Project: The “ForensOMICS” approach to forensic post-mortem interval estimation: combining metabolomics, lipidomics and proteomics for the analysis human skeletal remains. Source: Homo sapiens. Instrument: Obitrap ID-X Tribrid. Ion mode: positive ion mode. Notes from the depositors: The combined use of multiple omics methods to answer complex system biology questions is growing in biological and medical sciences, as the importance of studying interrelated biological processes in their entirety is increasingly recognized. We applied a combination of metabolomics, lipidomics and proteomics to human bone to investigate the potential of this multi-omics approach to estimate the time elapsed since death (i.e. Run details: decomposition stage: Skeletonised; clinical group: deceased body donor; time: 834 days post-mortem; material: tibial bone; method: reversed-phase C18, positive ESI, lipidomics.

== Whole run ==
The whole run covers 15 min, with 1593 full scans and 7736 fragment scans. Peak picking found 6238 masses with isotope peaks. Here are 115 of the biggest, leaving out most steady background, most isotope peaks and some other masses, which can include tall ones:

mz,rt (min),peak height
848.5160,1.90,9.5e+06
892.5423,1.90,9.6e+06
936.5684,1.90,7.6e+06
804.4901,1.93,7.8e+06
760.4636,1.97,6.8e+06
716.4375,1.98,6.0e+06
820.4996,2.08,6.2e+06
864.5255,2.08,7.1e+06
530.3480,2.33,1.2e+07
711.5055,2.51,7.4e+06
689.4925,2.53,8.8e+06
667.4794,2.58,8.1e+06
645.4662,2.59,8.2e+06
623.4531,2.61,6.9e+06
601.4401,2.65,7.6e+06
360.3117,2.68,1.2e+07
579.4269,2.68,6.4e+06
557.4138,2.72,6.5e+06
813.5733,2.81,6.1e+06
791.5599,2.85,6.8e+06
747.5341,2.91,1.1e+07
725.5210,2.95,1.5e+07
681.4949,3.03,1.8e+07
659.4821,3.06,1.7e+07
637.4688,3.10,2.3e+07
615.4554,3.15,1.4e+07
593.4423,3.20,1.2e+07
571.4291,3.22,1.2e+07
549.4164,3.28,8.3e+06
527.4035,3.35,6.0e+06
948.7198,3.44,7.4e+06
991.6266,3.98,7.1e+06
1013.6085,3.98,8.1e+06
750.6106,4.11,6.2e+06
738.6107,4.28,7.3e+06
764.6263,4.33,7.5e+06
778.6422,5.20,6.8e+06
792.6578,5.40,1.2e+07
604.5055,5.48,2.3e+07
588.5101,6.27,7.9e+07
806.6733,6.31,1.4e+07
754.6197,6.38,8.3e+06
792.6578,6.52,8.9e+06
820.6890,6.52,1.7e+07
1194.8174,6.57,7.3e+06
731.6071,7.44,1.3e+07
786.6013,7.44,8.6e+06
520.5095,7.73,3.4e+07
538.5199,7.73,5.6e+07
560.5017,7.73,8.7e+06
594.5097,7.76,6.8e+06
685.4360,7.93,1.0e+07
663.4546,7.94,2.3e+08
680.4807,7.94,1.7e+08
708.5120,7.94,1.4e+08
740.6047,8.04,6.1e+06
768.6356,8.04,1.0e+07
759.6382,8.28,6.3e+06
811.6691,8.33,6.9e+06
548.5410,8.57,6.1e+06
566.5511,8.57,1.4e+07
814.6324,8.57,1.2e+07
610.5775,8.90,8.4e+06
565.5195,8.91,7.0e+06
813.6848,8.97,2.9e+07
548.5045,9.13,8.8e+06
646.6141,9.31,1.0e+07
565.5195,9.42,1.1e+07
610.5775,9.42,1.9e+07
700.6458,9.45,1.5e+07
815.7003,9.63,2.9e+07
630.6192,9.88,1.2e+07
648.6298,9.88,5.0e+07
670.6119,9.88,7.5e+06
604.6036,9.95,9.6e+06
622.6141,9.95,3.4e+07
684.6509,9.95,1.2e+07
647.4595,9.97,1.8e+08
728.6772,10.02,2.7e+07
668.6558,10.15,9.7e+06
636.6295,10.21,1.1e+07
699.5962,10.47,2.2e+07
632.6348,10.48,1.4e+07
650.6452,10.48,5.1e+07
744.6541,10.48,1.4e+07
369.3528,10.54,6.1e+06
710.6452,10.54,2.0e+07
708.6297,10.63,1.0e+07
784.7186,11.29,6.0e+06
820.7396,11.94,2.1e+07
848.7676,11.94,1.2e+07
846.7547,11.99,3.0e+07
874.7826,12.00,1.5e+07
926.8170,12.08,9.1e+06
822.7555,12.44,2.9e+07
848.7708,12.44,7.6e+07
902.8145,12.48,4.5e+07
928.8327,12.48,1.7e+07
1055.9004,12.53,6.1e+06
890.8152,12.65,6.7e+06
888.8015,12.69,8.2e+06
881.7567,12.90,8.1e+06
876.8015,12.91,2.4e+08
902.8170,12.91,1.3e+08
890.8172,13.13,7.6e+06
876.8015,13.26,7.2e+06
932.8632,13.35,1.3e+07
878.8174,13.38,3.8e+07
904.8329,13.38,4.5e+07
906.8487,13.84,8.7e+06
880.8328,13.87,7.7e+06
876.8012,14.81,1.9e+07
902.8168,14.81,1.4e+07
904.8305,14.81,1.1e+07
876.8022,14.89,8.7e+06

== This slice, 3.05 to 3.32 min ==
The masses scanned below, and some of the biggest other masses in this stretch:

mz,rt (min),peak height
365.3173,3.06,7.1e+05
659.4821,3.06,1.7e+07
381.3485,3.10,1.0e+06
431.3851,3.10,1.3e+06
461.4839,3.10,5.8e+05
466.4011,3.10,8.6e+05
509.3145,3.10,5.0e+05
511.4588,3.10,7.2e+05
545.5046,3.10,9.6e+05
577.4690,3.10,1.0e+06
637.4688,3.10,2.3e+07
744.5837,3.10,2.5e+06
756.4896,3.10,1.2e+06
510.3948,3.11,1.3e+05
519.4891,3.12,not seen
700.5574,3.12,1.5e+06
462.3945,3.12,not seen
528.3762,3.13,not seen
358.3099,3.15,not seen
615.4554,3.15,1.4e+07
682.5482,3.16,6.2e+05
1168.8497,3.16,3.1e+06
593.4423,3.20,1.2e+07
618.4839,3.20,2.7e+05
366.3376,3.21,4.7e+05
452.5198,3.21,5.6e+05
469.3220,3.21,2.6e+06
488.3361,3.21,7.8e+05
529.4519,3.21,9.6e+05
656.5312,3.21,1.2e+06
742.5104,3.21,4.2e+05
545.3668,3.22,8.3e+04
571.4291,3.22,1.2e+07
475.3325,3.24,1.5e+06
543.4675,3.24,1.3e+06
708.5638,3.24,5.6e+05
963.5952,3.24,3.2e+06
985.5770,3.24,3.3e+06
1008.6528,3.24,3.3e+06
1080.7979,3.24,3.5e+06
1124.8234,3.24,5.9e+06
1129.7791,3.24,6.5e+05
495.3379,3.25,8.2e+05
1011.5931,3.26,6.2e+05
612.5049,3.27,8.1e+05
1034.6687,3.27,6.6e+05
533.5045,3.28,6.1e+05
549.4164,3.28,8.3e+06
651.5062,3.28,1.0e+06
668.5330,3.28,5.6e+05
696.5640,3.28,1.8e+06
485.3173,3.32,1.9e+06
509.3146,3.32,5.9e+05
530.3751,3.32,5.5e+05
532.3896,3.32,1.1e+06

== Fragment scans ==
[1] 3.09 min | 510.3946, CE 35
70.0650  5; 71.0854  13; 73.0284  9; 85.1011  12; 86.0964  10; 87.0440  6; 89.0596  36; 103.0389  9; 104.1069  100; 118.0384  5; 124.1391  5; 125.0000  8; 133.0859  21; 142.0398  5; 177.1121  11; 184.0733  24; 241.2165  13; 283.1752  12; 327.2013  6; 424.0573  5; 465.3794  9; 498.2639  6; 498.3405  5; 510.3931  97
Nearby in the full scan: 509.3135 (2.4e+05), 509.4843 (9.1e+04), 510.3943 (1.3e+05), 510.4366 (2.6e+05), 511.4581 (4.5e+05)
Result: Likely formula C26H56NO6P ([M+H]+, ion C26H57NO6P+). The spectrum may be mixed.
Annotated peaks:
- 70.0650 C4H8N+
- 71.0854 C5H11+
- 73.0284 C3H5O2+
- 85.1011 C6H13+
- 86.0964 C5H12N+
- 87.0440 C4H7O2+
- 103.0389 C4H7O3+
- 104.1069 C5H14NO+
- 125.0000 C2H6O4P+
- 184.0733 C5H15NO4P+
- 241.2165 C15H29O2+
- 510.3931 precursor

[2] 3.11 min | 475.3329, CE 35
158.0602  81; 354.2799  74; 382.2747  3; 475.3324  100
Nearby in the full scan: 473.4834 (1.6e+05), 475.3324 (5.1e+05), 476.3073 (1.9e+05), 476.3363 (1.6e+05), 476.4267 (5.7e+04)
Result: Candidate ion formulas, none certain: C31H43N2O2+ 0.51. If right, neutral C31H42N2O2, [M+H]+. Under C31H43N2O2+: assigned product ions: 354.2799 C24H36NO+, 158.0602 C10H8NO+.

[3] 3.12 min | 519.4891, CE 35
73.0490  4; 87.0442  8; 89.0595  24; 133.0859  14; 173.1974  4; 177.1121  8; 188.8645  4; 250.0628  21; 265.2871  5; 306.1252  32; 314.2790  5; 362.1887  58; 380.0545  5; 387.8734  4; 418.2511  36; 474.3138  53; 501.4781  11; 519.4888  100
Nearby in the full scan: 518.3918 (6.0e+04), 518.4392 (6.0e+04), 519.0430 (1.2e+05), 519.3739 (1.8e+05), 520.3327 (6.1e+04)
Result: Neutral losses: H2O to 501.4781. Low-mass fragments fit 89.0595 C4H9O2+, 87.0442 C4H7O2+.

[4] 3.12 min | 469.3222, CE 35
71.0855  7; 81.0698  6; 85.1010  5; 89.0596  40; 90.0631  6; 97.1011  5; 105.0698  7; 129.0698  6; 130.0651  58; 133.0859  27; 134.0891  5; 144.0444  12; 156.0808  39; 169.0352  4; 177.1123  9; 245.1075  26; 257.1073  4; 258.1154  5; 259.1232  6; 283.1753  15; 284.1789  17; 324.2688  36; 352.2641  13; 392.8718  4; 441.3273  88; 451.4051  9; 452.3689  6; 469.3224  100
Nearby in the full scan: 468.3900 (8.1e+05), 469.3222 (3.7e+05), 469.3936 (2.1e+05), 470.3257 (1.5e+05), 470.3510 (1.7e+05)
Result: Neutral losses: CO to 441.3273. Low-mass fragments fit 156.0808 C11H10N+, 130.0651 C9H8N+, 129.0698 C10H9+, 105.0698 C8H9+, 97.1011 C7H13+, 89.0596 C4H9O2+, 85.1010 C6H13+, 81.0698 C6H9+, 71.0855 C5H11+. The spectrum may be mixed.

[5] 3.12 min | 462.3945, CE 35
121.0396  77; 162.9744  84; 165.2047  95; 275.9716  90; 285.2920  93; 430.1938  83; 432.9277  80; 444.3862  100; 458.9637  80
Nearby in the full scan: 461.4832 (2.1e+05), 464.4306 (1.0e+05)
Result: Best ion formula, uncertain: C29H52NO3+. This scan alone may not settle the call.

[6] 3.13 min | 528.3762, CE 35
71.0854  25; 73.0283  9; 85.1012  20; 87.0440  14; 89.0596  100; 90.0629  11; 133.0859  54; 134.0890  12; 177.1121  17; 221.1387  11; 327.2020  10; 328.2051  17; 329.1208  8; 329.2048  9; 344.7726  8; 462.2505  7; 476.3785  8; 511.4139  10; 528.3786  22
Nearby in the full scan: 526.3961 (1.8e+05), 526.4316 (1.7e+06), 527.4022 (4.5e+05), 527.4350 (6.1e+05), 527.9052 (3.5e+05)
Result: Low-mass fragments fit 89.0596 C4H9O2+, 87.0440 C4H7O2+, 85.1012 C6H13+, 73.0283 C3H5O2+, 71.0854 C5H11+.

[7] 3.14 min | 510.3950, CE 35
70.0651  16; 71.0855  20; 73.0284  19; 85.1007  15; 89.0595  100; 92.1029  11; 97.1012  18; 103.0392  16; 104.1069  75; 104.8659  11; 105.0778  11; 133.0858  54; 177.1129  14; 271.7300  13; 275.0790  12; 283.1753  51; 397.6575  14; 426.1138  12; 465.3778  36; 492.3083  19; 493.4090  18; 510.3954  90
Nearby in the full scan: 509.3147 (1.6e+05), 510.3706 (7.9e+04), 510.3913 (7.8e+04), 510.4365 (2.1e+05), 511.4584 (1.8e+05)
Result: Low-mass fragments fit 104.1069 C5H14NO+, 103.0392 C4H7O3+, 97.1012 C7H13+, 89.0595 C4H9O2+, 85.1007 C6H13+, 73.0284 C3H5O2+, 71.0855 C5H11+, 70.0651 C4H8N+. The spectrum may be mixed.

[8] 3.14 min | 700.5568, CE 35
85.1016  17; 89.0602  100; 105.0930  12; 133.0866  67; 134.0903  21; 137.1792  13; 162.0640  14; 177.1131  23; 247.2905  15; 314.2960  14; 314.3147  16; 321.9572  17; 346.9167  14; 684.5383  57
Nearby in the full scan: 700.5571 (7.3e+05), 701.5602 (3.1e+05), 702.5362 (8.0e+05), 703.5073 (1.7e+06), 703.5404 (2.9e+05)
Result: Likely formula C36H74O11 ([M+NH4]+, ion C36H78NO11+).

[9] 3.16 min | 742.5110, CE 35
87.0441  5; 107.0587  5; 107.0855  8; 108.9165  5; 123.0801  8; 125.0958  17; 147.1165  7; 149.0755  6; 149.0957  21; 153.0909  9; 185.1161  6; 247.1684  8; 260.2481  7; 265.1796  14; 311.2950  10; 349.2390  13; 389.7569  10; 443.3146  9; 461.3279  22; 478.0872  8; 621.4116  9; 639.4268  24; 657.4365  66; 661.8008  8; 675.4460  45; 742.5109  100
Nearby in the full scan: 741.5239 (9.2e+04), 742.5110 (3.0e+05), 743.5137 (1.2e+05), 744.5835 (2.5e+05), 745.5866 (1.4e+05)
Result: Ion formula C40H72NO11+; adduct and structure open.
Annotated peaks:
- 87.0441 C4H7O2+
- 107.0855 C8H11+
- 123.0801 C8H11O+
- 125.0958 C8H13O+
- 147.1165 C11H15+
- 149.0957 C10H13O+
- 153.0909 C9H13O2+
- 247.1684 C16H23O2+
- 265.1796 C16H25O3+
- 311.2950 C20H39O2+
- 349.2390 C24H31NO+•
- 639.4268 C39H59O7+
- 657.4365 C39H61O8+
- 675.4460 C39H63O9+
- 742.5109 precursor

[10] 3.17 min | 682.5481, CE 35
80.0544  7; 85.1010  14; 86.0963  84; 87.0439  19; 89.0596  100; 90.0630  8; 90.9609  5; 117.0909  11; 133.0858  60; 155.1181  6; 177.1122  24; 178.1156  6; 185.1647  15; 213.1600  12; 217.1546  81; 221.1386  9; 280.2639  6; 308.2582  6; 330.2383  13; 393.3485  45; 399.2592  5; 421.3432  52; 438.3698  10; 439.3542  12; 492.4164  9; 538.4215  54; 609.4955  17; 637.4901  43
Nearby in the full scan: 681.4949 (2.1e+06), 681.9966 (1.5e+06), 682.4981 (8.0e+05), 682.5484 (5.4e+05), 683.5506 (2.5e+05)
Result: Best ion formula, uncertain: C37H72N5O6+. This spectrum alone may not be enough to confirm it. The spectrum may be mixed.
Annotated peaks:
- 85.1010 C6H13+
- 86.0963 C5H12N+
- 87.0439 C4H7O2+
- 117.0909 C6H13O2+
- 155.1181 C8H15N2O+
- 185.1647 C10H21N2O+
- 213.1600 C11H21N2O2+
- 217.1546 C10H21N2O3+
- 280.2639 C18H34NO+
- 308.2582 C19H34NO2+
- 330.2383 C16H32N3O4+
- 393.3485 C24H45N2O2+
- 399.2592 C19H35N4O5+
- 421.3432 C25H45N2O3+
- 438.3698 C25H48N3O3+
- 439.3542 C25H47N2O4+
- 492.4164 C29H54N3O3+
- 538.4215 C30H56N3O5+
- 609.4955 C34H65N4O5+
- 637.4901 C35H65N4O6+

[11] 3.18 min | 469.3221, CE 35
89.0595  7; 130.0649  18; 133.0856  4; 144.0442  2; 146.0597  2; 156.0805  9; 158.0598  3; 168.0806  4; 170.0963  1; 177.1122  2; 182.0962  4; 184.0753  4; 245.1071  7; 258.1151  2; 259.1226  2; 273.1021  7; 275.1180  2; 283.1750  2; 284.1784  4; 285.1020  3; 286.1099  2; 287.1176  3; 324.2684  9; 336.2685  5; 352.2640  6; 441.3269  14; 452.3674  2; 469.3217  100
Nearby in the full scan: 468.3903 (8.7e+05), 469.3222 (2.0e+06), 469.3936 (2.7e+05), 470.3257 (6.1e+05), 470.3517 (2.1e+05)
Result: Neutral losses: CO to 441.3269. Low-mass fragments fit 170.0963 C12H12N+, 156.0805 C11H10N+, 130.0649 C9H8N+, 89.0595 C4H9O2+.

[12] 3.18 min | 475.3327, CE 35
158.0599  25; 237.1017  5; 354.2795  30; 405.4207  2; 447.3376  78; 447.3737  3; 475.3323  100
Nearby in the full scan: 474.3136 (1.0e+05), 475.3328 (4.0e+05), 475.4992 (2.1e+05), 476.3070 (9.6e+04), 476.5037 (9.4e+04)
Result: Best ion formula, uncertain: C31H43N2O2+.
Annotated peaks:
- 158.0599 C10H8NO+
- 237.1017 C15H13N2O+
- 354.2795 C24H36NO+
- 447.3376 C30H43N2O+
- 475.3323 precursor

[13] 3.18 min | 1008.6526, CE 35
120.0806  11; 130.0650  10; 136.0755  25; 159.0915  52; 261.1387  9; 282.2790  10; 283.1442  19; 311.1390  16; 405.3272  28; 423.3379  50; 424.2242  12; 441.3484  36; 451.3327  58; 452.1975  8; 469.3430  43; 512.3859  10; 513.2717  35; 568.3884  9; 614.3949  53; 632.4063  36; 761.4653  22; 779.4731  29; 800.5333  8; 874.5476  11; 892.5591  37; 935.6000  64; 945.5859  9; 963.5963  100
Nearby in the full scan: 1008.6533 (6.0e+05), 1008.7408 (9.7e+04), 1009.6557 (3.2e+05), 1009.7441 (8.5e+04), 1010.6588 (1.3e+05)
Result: Low-mass fragments fit 159.0915 C10H11N2+, 136.0755 C8H10NO+, 130.0650 C9H8N+, 120.0806 C8H10N+.

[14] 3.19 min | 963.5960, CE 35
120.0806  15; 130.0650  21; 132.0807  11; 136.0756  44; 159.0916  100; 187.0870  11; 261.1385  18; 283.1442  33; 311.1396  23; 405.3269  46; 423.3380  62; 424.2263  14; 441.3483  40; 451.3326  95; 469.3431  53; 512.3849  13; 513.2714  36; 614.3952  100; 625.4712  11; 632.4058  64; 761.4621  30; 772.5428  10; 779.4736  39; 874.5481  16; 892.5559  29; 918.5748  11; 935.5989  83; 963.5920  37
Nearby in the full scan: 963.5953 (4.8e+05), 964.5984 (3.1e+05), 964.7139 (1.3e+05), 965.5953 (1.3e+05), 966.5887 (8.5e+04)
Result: Neutral losses: CO to 935.5989, CH3NO to 918.5748. Low-mass fragments fit 159.0916 C10H11N2+, 136.0756 C8H10NO+, 132.0807 C9H10N+, 130.0650 C9H8N+, 120.0806 C8H10N+.

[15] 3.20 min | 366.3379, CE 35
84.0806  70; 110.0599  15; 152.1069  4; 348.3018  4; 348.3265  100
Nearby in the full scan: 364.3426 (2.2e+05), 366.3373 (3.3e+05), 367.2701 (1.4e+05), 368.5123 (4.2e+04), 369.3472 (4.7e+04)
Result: Likely formula C23H43NO2 ([M+H]+, ion C23H44NO2+).
Annotated peaks:
- 84.0806 C5H10N+
- 110.0599 C6H8NO+
- 348.3265 C23H42NO+

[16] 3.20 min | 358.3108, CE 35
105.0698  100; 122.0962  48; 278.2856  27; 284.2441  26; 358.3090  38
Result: Likely formula C24H39NO ([M+H]+, ion C24H40NO+).
Structure candidates for C24H41NO2 [M+H-H2O]+, most likely first:
- 9-hydroxy-N-(2-phenylethyl)hexadecanamide, CCCCCCCC(O)CCCCCCCC(=O)NCCc1ccccc1 0.14
- not listed 0.86
Annotated peaks:
- 105.0698 C8H9+
- 122.0962 C8H12N+
- 358.3090 precursor

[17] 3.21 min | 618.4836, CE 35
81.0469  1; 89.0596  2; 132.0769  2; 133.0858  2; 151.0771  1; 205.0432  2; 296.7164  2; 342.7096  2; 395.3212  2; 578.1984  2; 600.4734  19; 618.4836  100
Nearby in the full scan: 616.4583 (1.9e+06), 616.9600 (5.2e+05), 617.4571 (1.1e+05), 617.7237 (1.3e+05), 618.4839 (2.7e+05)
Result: Neutral losses: H2O to 600.4734. Low-mass fragments fit 89.0596 C4H9O2+.

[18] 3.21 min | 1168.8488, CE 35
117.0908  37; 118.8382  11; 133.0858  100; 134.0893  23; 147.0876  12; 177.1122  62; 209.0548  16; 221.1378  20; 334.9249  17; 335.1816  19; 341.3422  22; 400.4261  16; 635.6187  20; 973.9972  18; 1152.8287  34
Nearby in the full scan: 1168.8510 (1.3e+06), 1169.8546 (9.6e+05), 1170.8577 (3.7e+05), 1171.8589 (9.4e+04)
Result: Likely formula C58H118O21 ([M+NH4]+, ion C58H122NO21+). This scan alone may not settle the call.
Structure candidates for C58H118O21 [M+NH4]+, most likely first:
- CCCCCCCCCCCCCCCCCCOCCOCCOCCOCCOCCOCCOCCOCCOCCOCCOCCOCCOCCOCCOCCOCCOCCOCCOCCOCCO 0.23
- not listed 0.77
Annotated peaks:
- 117.0908 C6H13O2+
- 177.1122 C8H17O4+
- 221.1378 C10H21O5+
- 341.3422 C22H45O2+

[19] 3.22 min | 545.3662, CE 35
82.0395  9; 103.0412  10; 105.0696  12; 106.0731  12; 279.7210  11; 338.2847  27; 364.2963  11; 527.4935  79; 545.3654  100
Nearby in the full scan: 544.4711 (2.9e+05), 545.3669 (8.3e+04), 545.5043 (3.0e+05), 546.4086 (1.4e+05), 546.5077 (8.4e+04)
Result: Low-mass fragments fit 105.0696 C8H9+, 82.0395 C3H4N3+. The spectrum may be mixed.

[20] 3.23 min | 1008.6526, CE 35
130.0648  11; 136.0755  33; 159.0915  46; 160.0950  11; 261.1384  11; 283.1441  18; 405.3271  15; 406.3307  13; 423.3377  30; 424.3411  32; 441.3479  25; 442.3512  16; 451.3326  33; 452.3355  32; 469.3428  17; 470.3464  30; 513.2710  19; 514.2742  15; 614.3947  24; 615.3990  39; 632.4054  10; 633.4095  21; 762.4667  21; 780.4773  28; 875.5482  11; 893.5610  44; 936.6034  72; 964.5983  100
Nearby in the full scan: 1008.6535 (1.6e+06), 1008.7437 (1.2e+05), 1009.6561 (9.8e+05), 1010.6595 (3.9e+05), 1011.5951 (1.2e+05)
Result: Low-mass fragments fit 159.0915 C10H11N2+, 136.0755 C8H10NO+, 130.0648 C9H8N+.

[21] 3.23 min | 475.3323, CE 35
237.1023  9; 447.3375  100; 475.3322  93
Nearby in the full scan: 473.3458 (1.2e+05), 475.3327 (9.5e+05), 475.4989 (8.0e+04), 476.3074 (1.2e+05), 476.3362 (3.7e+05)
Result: Best ion formula, uncertain: C31H43N2O2+.
Annotated peaks:
- 237.1023 C15H13N2O+
- 447.3375 C30H43N2O+
- 475.3322 precursor

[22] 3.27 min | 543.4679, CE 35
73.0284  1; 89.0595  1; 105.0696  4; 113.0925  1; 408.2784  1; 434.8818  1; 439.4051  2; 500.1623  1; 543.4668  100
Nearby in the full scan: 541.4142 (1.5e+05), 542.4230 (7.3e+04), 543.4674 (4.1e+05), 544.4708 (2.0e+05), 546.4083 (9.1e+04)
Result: Best ion formula, uncertain: C38H59N2+. This scan alone may not settle the call.
Structure candidates for C38H59N2 [M]+, most likely first:
- 2-benzyl-1-decyl-3-nonyl-4-(2-phenylpropyl)imidazol-1-ium, CCCCCCCCCC[n+]1cc(CC(C)c2ccccc2)n(CCCCCCCCC)c1Cc1ccccc1 0.07
- 2-benzyl-3-octyl-4-(2-phenylpropyl)-1-undecylimidazol-1-ium, CCCCCCCCCCC[n+]1cc(CC(C)c2ccccc2)n(CCCCCCCC)c1Cc1ccccc1 0.03
- not listed 0.90
Annotated peaks:
- 105.0696 C8H9+
- 439.4051 C30H51N2+
- 543.4668 precursor

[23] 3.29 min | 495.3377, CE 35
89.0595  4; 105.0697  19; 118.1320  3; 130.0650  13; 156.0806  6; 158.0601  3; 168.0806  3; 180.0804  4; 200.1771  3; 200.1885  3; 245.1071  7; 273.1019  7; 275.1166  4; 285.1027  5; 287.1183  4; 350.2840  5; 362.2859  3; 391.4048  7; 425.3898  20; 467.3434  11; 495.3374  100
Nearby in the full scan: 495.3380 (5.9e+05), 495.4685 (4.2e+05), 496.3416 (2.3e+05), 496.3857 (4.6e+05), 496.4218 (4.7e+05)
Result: Neutral losses: CO to 467.3434. Low-mass fragments fit 156.0806 C11H10N+, 130.0650 C9H8N+, 105.0697 C8H9+, 89.0595 C4H9O2+.

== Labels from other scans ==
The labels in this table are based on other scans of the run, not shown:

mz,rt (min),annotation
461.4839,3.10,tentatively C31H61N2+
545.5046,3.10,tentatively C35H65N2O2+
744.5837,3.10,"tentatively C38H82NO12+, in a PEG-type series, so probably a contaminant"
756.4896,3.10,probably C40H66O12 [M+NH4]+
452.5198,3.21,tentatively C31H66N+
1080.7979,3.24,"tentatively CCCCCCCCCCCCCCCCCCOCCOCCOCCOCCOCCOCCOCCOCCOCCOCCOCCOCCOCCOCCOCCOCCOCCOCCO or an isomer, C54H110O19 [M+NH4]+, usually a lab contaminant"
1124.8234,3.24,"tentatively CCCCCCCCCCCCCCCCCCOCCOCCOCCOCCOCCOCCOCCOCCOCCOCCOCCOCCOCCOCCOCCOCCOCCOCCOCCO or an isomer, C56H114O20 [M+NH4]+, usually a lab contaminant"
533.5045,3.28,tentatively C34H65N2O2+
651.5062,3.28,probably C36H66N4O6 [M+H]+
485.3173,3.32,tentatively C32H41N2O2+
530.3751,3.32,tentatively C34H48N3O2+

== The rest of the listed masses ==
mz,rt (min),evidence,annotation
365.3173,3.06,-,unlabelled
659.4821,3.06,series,"likely a PEG-type polymer or detergent, one of a series with steps of C2H4O"
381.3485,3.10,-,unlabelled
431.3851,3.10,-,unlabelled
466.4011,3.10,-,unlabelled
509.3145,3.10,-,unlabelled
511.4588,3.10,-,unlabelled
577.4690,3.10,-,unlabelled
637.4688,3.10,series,"likely a PEG-type polymer or detergent, one of a series with steps of C2H4O"
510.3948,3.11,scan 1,probably C26H56NO6P [M+H]+ (the spectrum may be mixed)
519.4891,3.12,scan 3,unlabelled
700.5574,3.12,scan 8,"probably C36H74O11 [M+NH4]+, in a PEG-type series, so probably a contaminant"
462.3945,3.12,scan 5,"tentatively C29H52NO3+ (not in the survey scan, so doubtful)"
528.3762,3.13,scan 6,unlabelled
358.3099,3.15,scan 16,"probably C24H39NO [M+H]+ (not in the survey scan, so doubtful)"
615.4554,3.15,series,"likely a PEG-type polymer or detergent, one of a series with steps of C2H4O"
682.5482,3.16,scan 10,tentatively C37H72N5O6+ (the spectrum may be mixed)
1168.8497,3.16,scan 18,"probably C58H118O21 [M+NH4]+, in a PEG-type series, so probably a contaminant"
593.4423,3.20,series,"likely a PEG-type polymer or detergent, one of a series with steps of C2H4O"
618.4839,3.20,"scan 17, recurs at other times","unlabelled (perhaps background, or a peak's tail)"
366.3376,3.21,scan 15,probably C23H43NO2 [M+H]+
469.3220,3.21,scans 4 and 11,unlabelled
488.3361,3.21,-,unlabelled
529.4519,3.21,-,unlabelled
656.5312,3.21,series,"likely a PEG-type polymer or detergent, one of a series with steps of C2H4O"
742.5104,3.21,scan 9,C40H72NO11+
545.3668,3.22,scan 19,unlabelled
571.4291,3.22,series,"likely a PEG-type polymer or detergent, one of a series with steps of C2H4O"
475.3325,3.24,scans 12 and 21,tentatively C31H43N2O2+
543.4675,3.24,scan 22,tentatively C38H59N2+
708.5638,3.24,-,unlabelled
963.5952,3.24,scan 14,unlabelled
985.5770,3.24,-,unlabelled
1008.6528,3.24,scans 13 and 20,unlabelled
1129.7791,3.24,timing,"probably [M+Na]+ of the molecule that gives 1124.8234 (C56H114O20), usually a lab contaminant"
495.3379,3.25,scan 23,unlabelled
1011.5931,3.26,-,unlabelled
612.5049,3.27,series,"likely a PEG-type polymer or detergent, one of a series with steps of C2H4O"
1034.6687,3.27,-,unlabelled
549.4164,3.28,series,"likely a PEG-type polymer or detergent, one of a series with steps of C2H4O"
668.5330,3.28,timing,probably [M+NH4]+ of the molecule that gives 651.5062 (C36H66N4O6)
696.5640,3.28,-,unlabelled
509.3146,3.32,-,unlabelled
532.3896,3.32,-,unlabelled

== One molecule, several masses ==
- At 3.24 min, 2 masses probably come from one molecule, tentatively CCCCCCCCCCCCCCCCCCOCCOCCOCCOCCOCCOCCOCCOCCOCCOCCOCCOCCOCCOCCOCCOCCOCCOCCOCCO or an isomer (C56H114O20), usually a lab contaminant: 1124.8234 [M+NH4]+ and 1129.7791 [M+Na]+.
- At 3.28 min, 2 masses probably come from one molecule, C36H66N4O6: 651.5062 [M+H]+ and 668.5330 [M+NH4]+.